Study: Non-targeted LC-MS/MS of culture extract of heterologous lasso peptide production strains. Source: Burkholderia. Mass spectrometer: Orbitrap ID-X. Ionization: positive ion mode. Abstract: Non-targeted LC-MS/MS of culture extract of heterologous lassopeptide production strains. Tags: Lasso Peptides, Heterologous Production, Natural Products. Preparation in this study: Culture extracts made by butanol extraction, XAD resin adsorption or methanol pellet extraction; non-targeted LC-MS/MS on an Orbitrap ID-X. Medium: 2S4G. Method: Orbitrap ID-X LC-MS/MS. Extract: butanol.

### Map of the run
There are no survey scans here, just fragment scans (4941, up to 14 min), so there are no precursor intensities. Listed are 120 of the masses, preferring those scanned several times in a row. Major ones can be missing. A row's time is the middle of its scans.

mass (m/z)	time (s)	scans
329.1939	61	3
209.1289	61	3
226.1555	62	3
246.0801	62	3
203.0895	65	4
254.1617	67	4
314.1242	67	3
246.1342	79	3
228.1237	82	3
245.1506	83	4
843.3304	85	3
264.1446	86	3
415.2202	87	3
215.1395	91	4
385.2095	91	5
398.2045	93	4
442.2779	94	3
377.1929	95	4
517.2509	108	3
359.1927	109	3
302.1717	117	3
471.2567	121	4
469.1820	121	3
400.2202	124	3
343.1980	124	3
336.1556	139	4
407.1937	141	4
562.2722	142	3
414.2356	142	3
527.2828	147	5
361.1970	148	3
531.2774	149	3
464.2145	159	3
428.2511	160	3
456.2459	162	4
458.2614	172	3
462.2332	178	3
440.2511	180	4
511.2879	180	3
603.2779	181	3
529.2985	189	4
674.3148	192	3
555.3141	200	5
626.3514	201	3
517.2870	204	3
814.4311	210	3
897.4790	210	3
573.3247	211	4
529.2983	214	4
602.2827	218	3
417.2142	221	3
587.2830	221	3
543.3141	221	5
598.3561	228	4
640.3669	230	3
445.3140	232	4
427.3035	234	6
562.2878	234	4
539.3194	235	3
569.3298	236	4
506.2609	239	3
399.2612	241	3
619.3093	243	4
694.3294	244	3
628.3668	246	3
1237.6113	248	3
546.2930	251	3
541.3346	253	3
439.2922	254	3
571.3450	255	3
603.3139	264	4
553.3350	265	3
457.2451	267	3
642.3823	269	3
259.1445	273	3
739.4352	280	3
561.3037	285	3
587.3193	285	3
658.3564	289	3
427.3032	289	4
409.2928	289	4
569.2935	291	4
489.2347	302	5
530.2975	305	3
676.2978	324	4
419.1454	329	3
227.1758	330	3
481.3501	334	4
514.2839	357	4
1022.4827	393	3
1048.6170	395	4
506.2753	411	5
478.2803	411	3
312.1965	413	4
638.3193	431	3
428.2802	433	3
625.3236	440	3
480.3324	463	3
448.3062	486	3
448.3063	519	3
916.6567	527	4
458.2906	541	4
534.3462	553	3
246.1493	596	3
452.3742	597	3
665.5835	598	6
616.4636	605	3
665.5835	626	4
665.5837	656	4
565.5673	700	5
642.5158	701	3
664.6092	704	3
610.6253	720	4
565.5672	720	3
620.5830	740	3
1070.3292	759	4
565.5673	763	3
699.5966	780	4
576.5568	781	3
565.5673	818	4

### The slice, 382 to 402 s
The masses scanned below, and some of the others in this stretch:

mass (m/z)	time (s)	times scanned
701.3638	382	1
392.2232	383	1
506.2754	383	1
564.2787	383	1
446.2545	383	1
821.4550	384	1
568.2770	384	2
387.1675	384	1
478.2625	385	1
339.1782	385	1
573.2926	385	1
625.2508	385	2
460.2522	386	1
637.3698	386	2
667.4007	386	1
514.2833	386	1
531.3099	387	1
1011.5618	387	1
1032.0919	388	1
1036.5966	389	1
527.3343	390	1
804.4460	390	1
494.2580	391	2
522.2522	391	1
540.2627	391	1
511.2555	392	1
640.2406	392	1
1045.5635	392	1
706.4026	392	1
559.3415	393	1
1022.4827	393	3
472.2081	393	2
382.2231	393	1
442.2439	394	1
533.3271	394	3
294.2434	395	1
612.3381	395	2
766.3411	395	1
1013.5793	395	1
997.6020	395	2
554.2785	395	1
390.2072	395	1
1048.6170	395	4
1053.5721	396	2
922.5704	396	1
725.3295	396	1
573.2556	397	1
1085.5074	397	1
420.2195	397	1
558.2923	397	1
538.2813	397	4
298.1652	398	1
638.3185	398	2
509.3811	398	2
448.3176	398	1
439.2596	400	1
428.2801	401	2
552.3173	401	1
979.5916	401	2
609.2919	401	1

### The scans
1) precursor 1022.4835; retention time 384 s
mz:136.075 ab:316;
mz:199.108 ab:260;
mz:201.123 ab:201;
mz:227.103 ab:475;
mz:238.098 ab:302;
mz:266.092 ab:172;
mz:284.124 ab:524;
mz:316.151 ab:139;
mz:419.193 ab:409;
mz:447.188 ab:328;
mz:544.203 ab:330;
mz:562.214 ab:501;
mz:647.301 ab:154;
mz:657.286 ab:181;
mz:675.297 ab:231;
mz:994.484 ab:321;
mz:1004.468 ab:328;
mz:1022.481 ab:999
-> By mass alone: 136.075 C8H10NO+. No confident formula. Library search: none.

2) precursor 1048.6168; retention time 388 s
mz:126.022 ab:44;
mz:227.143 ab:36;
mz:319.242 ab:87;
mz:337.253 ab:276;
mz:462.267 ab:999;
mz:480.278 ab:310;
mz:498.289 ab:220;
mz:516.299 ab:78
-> Composition C52H94N3O14S2+; not identified further. Another ion of the same compound would help confirm this.
Assigned peaks:
- m/z 126.022 C2H8NO3S+
- m/z 480.278 C26H42NO5S+
- m/z 498.289 C26H44NO6S+
- m/z 516.299 C26H46NO7S+

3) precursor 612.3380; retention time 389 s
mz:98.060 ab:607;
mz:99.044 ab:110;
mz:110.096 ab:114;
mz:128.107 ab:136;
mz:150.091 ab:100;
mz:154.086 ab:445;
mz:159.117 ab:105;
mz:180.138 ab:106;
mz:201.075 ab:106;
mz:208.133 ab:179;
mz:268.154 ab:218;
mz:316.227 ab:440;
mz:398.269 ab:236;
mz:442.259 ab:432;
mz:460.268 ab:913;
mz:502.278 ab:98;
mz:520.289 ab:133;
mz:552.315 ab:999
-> Composition C31H50NO11+; not identified further.
Assigned peaks:
- m/z 98.060 C5H8NO+
- m/z 99.044 C5H7O2+
- m/z 110.096 C7H12N+
- m/z 128.107 C7H14NO+
- m/z 150.091 C9H12NO+
- m/z 154.086 C8H12NO2+
- m/z 159.117 C12H15+
- m/z 180.138 C11H18NO+
- m/z 201.075 C9H13O5+
- m/z 208.133 C12H18NO2+
- m/z 268.154 C14H22NO4+
- m/z 316.227 C20H30NO2+
- m/z 398.269 C25H36NO3+
- m/z 460.268 C26H38NO6+
- m/z 520.289 C28H42NO8+ loss of C3H8O3
- m/z 552.315 C29H46NO9+ loss of C2H4O2

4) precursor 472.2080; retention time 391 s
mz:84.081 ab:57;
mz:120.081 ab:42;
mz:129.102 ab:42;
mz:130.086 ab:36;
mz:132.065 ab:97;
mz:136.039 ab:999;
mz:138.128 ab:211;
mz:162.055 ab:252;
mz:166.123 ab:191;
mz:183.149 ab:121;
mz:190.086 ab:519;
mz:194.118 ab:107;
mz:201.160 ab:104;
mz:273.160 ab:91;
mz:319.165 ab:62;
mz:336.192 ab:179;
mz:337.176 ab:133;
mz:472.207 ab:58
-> Likely formula C24H29N3O7 ([M+H]+, ion C24H30N3O7+).
Assigned peaks:
- m/z 84.081 C5H10N+
- m/z 120.081 C8H10N+
- m/z 129.102 C6H13N2O+
- m/z 132.065 C5H10NO3+
- m/z 136.039 C7H6NO2+
- m/z 138.128 C9H16N+
- m/z 162.055 C9H8NO2+
- m/z 166.123 C10H16NO+
- m/z 183.149 C10H19N2O+
- m/z 190.086 C11H12NO2+
- m/z 194.118 C11H16NO2+
- m/z 201.160 C10H21N2O2+
- m/z 273.160 C16H21N2O2+
- m/z 319.165 C17H23N2O4+
- m/z 336.192 C17H26N3O4+
- m/z 337.176 C17H25N2O5+
- m/z 472.207 C24H30N3O7+ (precursor)

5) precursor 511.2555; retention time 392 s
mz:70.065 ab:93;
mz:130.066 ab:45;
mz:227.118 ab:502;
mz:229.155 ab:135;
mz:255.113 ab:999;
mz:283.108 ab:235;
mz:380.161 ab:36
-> Likely formula C27H34N4O6 ([M+H]+, ion C27H35N4O6+).
Assigned peaks:
- m/z 70.065 C4H8N+
- m/z 130.066 C9H8N+
- m/z 227.118 C14H15N2O+
- m/z 229.155 C11H21N2O3+
- m/z 255.113 C15H15N2O2+
- m/z 283.108 C16H15N2O3+

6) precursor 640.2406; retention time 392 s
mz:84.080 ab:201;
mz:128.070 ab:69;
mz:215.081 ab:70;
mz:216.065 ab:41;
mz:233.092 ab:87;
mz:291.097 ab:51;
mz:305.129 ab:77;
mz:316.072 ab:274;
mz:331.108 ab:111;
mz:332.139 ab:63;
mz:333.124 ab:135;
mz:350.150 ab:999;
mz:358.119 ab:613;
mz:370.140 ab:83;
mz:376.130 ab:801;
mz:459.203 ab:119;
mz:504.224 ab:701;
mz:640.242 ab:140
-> Ion formula probably C34H34N5O8+.
Assigned peaks:
- m/z 84.080 C5H10N+
- m/z 128.070 C6H10NO2+
- m/z 215.081 C12H11N2O2+
- m/z 216.065 C12H10NO3+
- m/z 233.092 C12H13N2O3+
- m/z 291.097 C14H15N2O5+
- m/z 305.129 C19H17N2O2+
- m/z 316.072 C18H10N3O3+
- m/z 331.108 C20H15N2O3+
- m/z 332.139 C20H18N3O2+
- m/z 333.124 C20H17N2O3+
- m/z 350.150 C20H20N3O3+
- m/z 358.119 C21H16N3O3+
- m/z 370.140 C19H20N3O5+
- m/z 376.130 C21H18N3O4+
- m/z 504.224 C27H30N5O5+
- m/z 640.242 C34H34N5O8+ (precursor)

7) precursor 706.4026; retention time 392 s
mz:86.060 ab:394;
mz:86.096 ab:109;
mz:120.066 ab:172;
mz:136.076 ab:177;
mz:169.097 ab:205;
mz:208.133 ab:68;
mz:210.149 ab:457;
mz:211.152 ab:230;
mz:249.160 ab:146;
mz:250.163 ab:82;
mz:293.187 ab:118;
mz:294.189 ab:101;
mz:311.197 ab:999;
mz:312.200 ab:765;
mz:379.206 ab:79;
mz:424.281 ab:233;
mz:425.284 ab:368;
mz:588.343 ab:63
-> By mass alone: 169.097 C8H13N2O2+, 136.076 C8H10NO+, 120.066 C4H10NO3+, 86.096 C5H12N+, 86.060 C4H8NO+. No confident formula. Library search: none.

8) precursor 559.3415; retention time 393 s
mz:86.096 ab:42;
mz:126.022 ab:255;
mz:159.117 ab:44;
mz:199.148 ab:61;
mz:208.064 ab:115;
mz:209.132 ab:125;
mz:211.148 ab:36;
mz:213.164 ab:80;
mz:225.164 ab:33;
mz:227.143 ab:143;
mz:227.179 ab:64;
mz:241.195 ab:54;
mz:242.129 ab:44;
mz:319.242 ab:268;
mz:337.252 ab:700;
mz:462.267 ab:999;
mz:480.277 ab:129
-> Candidate ion formulas, none certain: C28H51N2O7S+, score 0.13. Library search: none.

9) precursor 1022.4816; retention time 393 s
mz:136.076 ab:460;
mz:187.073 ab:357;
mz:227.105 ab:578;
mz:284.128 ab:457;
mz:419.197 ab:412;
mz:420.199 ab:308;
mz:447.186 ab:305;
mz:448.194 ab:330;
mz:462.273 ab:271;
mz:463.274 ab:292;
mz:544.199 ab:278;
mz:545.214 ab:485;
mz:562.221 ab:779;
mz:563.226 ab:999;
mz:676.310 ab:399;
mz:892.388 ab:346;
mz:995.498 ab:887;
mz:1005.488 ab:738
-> No confident formula. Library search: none.

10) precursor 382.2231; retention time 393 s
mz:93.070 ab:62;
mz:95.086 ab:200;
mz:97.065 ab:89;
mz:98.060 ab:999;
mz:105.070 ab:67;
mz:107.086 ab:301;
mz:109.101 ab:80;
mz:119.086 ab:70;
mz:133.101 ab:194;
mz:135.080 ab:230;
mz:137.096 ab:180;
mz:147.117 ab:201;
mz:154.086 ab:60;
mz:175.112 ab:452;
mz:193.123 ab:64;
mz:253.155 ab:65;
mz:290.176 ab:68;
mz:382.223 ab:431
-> Ion formula probably C20H32NO6+. A better scan would help confirm this.
Assigned peaks:
- m/z 93.070 C7H9+
- m/z 95.086 C7H11+
- m/z 97.065 C6H9O+
- m/z 105.070 C8H9+
- m/z 107.086 C8H11+
- m/z 109.101 C8H13+
- m/z 119.086 C9H11+
- m/z 133.101 C10H13+
- m/z 135.080 C9H11O+
- m/z 137.096 C9H13O+
- m/z 147.117 C11H15+
- m/z 154.086 C8H12NO2+
- m/z 175.112 C12H15O+
- m/z 193.123 C12H17O2+
- m/z 290.176 C17H24NO3+ loss of C3H8O3
- m/z 382.223 C20H32NO6+ (precursor)

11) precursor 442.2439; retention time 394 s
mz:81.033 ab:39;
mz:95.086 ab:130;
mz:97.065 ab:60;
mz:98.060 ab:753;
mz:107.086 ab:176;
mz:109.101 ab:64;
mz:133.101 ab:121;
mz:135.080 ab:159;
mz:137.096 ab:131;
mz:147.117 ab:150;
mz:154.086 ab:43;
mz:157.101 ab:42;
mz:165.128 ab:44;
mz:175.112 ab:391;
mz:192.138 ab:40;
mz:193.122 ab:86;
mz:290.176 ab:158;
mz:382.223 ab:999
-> Composition C22H36NO8+; not identified further.
Assigned peaks:
- m/z 95.086 C7H11+
- m/z 97.065 C6H9O+
- m/z 98.060 C5H8NO+
- m/z 107.086 C8H11+
- m/z 109.101 C8H13+
- m/z 133.101 C10H13+
- m/z 135.080 C9H11O+
- m/z 137.096 C9H13O+
- m/z 147.117 C11H15+
- m/z 154.086 C8H12NO2+
- m/z 157.101 C12H13+
- m/z 165.128 C11H17O+
- m/z 175.112 C12H15O+
- m/z 193.122 C12H17O2+
- m/z 290.176 C17H24NO3+
- m/z 382.223 C20H32NO6+ loss of C2H4O2

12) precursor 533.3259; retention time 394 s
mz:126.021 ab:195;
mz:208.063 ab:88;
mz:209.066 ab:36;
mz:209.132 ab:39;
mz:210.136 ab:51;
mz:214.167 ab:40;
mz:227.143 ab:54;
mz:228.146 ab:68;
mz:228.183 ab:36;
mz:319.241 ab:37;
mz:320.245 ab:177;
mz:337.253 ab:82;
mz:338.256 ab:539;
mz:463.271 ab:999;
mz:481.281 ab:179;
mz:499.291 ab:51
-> Ion formula probably C26H49N2O7S+.

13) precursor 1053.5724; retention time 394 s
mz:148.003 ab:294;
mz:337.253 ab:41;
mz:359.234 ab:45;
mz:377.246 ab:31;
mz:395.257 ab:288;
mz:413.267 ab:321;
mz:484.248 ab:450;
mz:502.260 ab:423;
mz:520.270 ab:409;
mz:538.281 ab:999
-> Composition C52H90N2NaO14S2+; not identified further. Likely class: Steroids and steroid derivatives.

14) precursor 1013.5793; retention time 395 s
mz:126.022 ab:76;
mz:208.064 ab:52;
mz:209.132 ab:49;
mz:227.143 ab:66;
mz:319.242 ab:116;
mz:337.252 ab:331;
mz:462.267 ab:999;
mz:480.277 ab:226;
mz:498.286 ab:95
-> Composition C52H89N2O13S2+; not identified further. Another ion of the same compound would help confirm this.
Assigned peaks:
- m/z 126.022 C2H8NO3S+
- m/z 208.064 C7H14NO4S+
- m/z 227.143 C16H19O+
- m/z 462.267 C26H40NO4S+

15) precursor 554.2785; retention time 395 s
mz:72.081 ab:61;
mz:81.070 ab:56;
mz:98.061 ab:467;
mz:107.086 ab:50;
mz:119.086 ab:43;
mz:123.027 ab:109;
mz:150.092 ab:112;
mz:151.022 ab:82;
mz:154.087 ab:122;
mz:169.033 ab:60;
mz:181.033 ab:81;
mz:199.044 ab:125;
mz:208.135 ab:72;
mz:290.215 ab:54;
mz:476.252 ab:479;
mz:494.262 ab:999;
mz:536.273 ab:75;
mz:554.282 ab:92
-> By mass alone: 98.061 C5H8NO+, 81.070 C6H9+, 72.081 C4H10N+. No confident formula. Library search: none.

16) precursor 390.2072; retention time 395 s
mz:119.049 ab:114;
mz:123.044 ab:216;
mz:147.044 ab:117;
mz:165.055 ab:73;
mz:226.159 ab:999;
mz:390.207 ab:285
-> Ion formula probably C25H28NO3+.
Assigned peaks:
- m/z 119.049 C8H7O+
- m/z 123.044 C7H7O2+
- m/z 147.044 C9H7O2+
- m/z 165.055 C9H9O3+
- m/z 226.159 C16H20N+
- m/z 390.207 C25H28NO3+ (precursor)

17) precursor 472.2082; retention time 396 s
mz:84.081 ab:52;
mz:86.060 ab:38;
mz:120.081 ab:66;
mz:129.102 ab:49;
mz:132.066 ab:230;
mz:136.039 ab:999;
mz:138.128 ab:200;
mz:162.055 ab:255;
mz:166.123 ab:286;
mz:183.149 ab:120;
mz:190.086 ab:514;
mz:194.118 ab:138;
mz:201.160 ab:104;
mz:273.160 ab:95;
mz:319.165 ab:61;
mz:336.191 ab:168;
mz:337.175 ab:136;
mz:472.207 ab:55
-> Likely formula C24H29N3O7 ([M+H]+, ion C24H30N3O7+).
Assigned peaks:
- m/z 84.081 C5H10N+
- m/z 120.081 C8H10N+
- m/z 129.102 C6H13N2O+
- m/z 132.066 C5H10NO3+
- m/z 136.039 C7H6NO2+
- m/z 138.128 C9H16N+
- m/z 162.055 C9H8NO2+
- m/z 166.123 C10H16NO+
- m/z 183.149 C10H19N2O+
- m/z 190.086 C11H12NO2+
- m/z 194.118 C11H16NO2+
- m/z 201.160 C10H21N2O2+
- m/z 273.160 C16H21N2O2+
- m/z 319.165 C17H23N2O4+
- m/z 336.191 C17H26N3O4+
- m/z 337.175 C17H25N2O5+
- m/z 472.207 C24H30N3O7+ (precursor)

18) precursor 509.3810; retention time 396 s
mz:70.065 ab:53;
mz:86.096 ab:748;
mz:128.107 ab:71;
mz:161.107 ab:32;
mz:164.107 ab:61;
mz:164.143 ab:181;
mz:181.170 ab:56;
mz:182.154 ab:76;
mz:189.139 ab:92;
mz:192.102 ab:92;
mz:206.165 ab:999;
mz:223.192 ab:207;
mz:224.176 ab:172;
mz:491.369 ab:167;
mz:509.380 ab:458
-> Likely formula C26H48N6O4 ([M+H]+, ion C26H49N6O4+).
Assigned peaks:
- m/z 70.065 C4H8N+
- m/z 86.096 C5H12N+
- m/z 128.107 C7H14NO+
- m/z 164.107 C10H14NO+
- m/z 164.143 C11H18N+
- m/z 181.170 C11H21N2+
- m/z 182.154 C11H20NO+
- m/z 189.139 C12H17N2+
- m/z 192.102 C11H14NO2+
- m/z 206.165 C12H20N3+
- m/z 223.192 C12H23N4+
- m/z 224.176 C12H22N3O+
- m/z 491.369 C26H47N6O3+ loss of H2O
- m/z 509.380 C26H49N6O4+ (precursor)

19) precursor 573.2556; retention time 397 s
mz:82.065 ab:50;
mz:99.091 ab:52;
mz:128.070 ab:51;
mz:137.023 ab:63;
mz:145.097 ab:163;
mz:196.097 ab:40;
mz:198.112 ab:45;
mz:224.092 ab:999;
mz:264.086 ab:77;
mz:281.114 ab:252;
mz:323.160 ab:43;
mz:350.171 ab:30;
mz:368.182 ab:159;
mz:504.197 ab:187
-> By mass alone: 145.097 C6H13N2O2+, 128.070 C6H10NO2+, 99.091 C5H11N2+, 82.065 C5H8N+. Candidate ion formulas, none certain: C28H37N4O9+, score 0.12. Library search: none.

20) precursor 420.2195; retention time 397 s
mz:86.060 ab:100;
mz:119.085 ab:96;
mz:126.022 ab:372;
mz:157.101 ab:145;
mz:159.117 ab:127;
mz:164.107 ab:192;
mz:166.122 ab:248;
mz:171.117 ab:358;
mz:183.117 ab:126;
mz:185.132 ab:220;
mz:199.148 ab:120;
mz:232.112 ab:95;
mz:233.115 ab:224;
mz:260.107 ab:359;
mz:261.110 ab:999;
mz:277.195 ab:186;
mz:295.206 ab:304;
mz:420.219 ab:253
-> By mass alone: 171.117 C13H15+, 159.117 C12H15+, 157.101 C12H13+, 119.085 C9H11+, 86.060 C4H8NO+. No confident formula. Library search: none.

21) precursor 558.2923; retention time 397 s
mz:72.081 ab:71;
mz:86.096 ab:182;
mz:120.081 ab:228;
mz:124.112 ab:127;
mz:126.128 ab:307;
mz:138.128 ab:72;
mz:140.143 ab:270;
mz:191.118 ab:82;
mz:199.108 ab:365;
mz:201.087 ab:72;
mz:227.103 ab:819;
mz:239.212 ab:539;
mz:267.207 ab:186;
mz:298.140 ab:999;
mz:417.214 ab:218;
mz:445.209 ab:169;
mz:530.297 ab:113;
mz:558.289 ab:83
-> Ion formula probably C28H40N5O7+.
Assigned peaks:
- m/z 72.081 C4H10N+
- m/z 86.096 C5H12N+
- m/z 120.081 C8H10N+
- m/z 124.112 C8H14N+
- m/z 126.128 C8H16N+
- m/z 138.128 C9H16N+
- m/z 140.143 C9H18N+
- m/z 191.118 C11H15N2O+
- m/z 199.108 C9H15N2O3+
- m/z 201.087 C8H13N2O4+
- m/z 227.103 C10H15N2O4+
- m/z 239.212 C14H27N2O+
- m/z 267.207 C15H27N2O2+
- m/z 298.140 C13H20N3O5+
- m/z 417.214 C21H29N4O5+
- m/z 445.209 C22H29N4O6+
- m/z 530.297 C27H40N5O6+ loss of CO
- m/z 558.289 C28H40N5O7+ (precursor)

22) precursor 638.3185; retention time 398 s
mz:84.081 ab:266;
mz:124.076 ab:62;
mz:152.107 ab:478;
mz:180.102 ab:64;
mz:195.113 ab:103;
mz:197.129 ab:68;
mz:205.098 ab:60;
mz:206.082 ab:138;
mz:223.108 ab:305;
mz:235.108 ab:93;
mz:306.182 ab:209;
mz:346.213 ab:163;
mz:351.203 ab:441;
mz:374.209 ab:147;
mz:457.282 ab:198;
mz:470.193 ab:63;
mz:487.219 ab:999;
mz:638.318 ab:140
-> Likely formula C33H43N5O8 ([M+H]+, ion C33H44N5O8+).
Assigned peaks:
- m/z 84.081 C5H10N+
- m/z 124.076 C7H10NO+
- m/z 152.107 C9H14NO+
- m/z 180.102 C10H14NO2+
- m/z 195.113 C10H15N2O2+
- m/z 197.129 C10H17N2O2+
- m/z 205.098 C11H13N2O2+
- m/z 206.082 C11H12NO3+
- m/z 223.108 C11H15N2O3+
- m/z 235.108 C12H15N2O3+
- m/z 306.182 C16H24N3O3+
- m/z 346.213 C19H28N3O3+
- m/z 351.203 C17H27N4O4+
- m/z 374.209 C20H28N3O4+
- m/z 457.282 C25H37N4O4+
- m/z 470.193 C24H28N3O7+
- m/z 487.219 C24H31N4O7+
- m/z 638.318 C33H44N5O8+ (precursor)

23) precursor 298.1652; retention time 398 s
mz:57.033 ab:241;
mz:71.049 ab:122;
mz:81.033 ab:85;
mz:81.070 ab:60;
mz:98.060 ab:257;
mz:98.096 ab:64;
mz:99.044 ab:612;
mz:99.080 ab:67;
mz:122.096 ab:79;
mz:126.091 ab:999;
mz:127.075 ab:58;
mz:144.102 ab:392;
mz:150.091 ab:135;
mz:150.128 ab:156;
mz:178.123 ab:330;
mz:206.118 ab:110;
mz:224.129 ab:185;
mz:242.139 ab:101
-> Composition C15H24NO5+; not identified further.
Assigned peaks:
- m/z 57.033 C3H5O+
- m/z 71.049 C4H7O+
- m/z 81.033 C5H5O+
- m/z 81.070 C6H9+
- m/z 98.060 C5H8NO+
- m/z 98.096 C6H12N+
- m/z 99.044 C5H7O2+
- m/z 99.080 C6H11O+
- m/z 122.096 C8H12N+
- m/z 126.091 C7H12NO+
- m/z 127.075 C7H11O2+
- m/z 144.102 C7H14NO2+
- m/z 150.091 C9H12NO+
- m/z 150.128 C10H16N+
- m/z 178.123 C11H16NO+
- m/z 206.118 C12H16NO2+ loss of C3H8O3
- m/z 224.129 C12H18NO3+ loss of C3H6O2
- m/z 242.139 C12H20NO4+ loss of C3H4O

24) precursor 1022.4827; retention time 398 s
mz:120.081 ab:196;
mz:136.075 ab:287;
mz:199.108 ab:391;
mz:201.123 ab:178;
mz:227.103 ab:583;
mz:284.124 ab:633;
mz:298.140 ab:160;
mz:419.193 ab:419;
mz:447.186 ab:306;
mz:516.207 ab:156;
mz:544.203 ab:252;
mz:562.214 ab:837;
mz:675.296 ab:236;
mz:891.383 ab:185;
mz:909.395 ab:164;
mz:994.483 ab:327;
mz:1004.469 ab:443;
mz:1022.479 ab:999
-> Mass differences fit H2O to 1004.469. By mass alone: 136.075 C8H10NO+, 120.081 C8H10N+. No confident formula. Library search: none.

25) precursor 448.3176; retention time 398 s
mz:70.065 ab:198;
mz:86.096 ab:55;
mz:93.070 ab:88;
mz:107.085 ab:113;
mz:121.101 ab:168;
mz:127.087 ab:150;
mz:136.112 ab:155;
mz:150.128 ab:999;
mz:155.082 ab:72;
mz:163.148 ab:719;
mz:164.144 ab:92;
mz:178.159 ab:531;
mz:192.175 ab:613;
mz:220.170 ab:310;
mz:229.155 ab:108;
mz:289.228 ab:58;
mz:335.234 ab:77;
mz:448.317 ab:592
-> Candidate ion formulas, none certain: C25H42N3O4+, score 0.75. If right, neutral C25H41N3O4, [M+H]+. Under C25H42N3O4+: peaks explained: 335.234 C19H31N2O3+, 289.228 C18H29N2O+, 229.155 C11H21N2O3+, 220.170 C14H22NO+, 192.175 C13H22N+, 178.159 C12H20N+, 164.144 C11H18N+, 163.148 C12H19+, 155.082 C7H11N2O2+, 150.128 C10H16N+, 136.112 C9H14N+, 127.087 C6H11N2O+, 121.101 C9H13+, 107.085 C8H11+, 93.070 C7H9+, 86.096 C5H12N+, 70.065 C4H8N+. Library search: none.

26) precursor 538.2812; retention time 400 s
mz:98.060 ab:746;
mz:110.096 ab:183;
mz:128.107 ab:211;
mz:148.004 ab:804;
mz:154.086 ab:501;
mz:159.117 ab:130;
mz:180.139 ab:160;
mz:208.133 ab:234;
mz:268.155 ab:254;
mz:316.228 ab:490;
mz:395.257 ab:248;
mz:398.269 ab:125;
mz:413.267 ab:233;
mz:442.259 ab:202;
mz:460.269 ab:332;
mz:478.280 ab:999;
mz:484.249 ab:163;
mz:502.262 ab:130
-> Composition C26H45NNaO7S+; not identified further. Likely class: Steroids and steroid derivatives.
Assigned peaks:
- m/z 98.060 C5H8NO+
- m/z 110.096 C7H12N+
- m/z 128.107 C7H14NO+
- m/z 154.086 C8H12NO2+
- m/z 159.117 C12H15+
- m/z 180.139 C11H18NO+
- m/z 208.133 C12H18NO2+
- m/z 268.155 C14H22NO4+
- m/z 316.228 C20H30NO2+
- m/z 413.267 C24H38NaO4+
- m/z 442.259 C21H41NNaO5S+ loss of C5H4O2

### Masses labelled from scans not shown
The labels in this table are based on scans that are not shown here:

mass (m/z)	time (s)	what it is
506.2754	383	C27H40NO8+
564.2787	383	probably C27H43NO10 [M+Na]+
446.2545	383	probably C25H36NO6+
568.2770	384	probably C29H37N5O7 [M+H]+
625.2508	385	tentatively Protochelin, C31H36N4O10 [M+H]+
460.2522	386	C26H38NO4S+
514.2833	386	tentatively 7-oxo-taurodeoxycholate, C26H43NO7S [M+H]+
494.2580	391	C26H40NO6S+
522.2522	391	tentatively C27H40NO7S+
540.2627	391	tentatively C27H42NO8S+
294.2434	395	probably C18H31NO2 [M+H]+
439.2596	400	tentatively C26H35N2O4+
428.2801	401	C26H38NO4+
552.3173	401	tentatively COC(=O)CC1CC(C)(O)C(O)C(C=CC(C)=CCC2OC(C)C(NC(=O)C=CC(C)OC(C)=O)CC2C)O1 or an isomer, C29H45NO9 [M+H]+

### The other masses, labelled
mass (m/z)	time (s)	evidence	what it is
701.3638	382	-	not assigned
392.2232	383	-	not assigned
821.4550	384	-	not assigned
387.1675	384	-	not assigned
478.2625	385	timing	probably [M+H-2H2O]+ of the molecule that gives 514.2833 (tentatively 7-oxo-taurodeoxycholate)
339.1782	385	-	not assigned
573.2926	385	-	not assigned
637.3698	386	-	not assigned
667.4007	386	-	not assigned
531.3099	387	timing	probably [M+NH4]+ of the molecule that gives 514.2833 (tentatively 7-oxo-taurodeoxycholate)
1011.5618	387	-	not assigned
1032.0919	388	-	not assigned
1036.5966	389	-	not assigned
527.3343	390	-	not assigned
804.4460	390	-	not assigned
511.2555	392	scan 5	probably C27H34N4O6 [M+H]+
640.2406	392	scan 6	tentatively C34H34N5O8+
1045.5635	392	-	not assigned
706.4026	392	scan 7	not assigned
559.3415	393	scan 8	not assigned
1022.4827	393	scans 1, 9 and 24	not assigned
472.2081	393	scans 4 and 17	probably C24H29N3O7 [M+H]+
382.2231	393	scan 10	tentatively C20H32NO6+
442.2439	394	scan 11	C22H36NO8+
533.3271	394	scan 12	tentatively C26H49N2O7S+
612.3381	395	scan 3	C31H50NO11+
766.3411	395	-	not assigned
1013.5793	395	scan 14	probably C52H89N2O13S2+
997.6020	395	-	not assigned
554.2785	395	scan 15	not assigned
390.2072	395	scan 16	tentatively C25H28NO3+
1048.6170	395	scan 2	probably C52H94N3O14S2+
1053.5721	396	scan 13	C52H90N2NaO14S2+
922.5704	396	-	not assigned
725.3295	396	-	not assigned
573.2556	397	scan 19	not assigned
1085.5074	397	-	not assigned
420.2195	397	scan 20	not assigned
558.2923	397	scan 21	tentatively C28H40N5O7+
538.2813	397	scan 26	C26H45NNaO7S+
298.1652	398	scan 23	C15H24NO5+
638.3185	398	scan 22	probably C33H43N5O8 [M+H]+
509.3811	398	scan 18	probably C26H48N6O4 [M+H]+
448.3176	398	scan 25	not assigned
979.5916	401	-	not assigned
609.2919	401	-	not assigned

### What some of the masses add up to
- At 386 s, 3 masses probably come from one molecule, tentatively 7-oxo-taurodeoxycholate (C26H43NO7S): 514.2833 [M+H]+, 531.3099 [M+NH4]+ and 478.2625 [M+H-2H2O]+.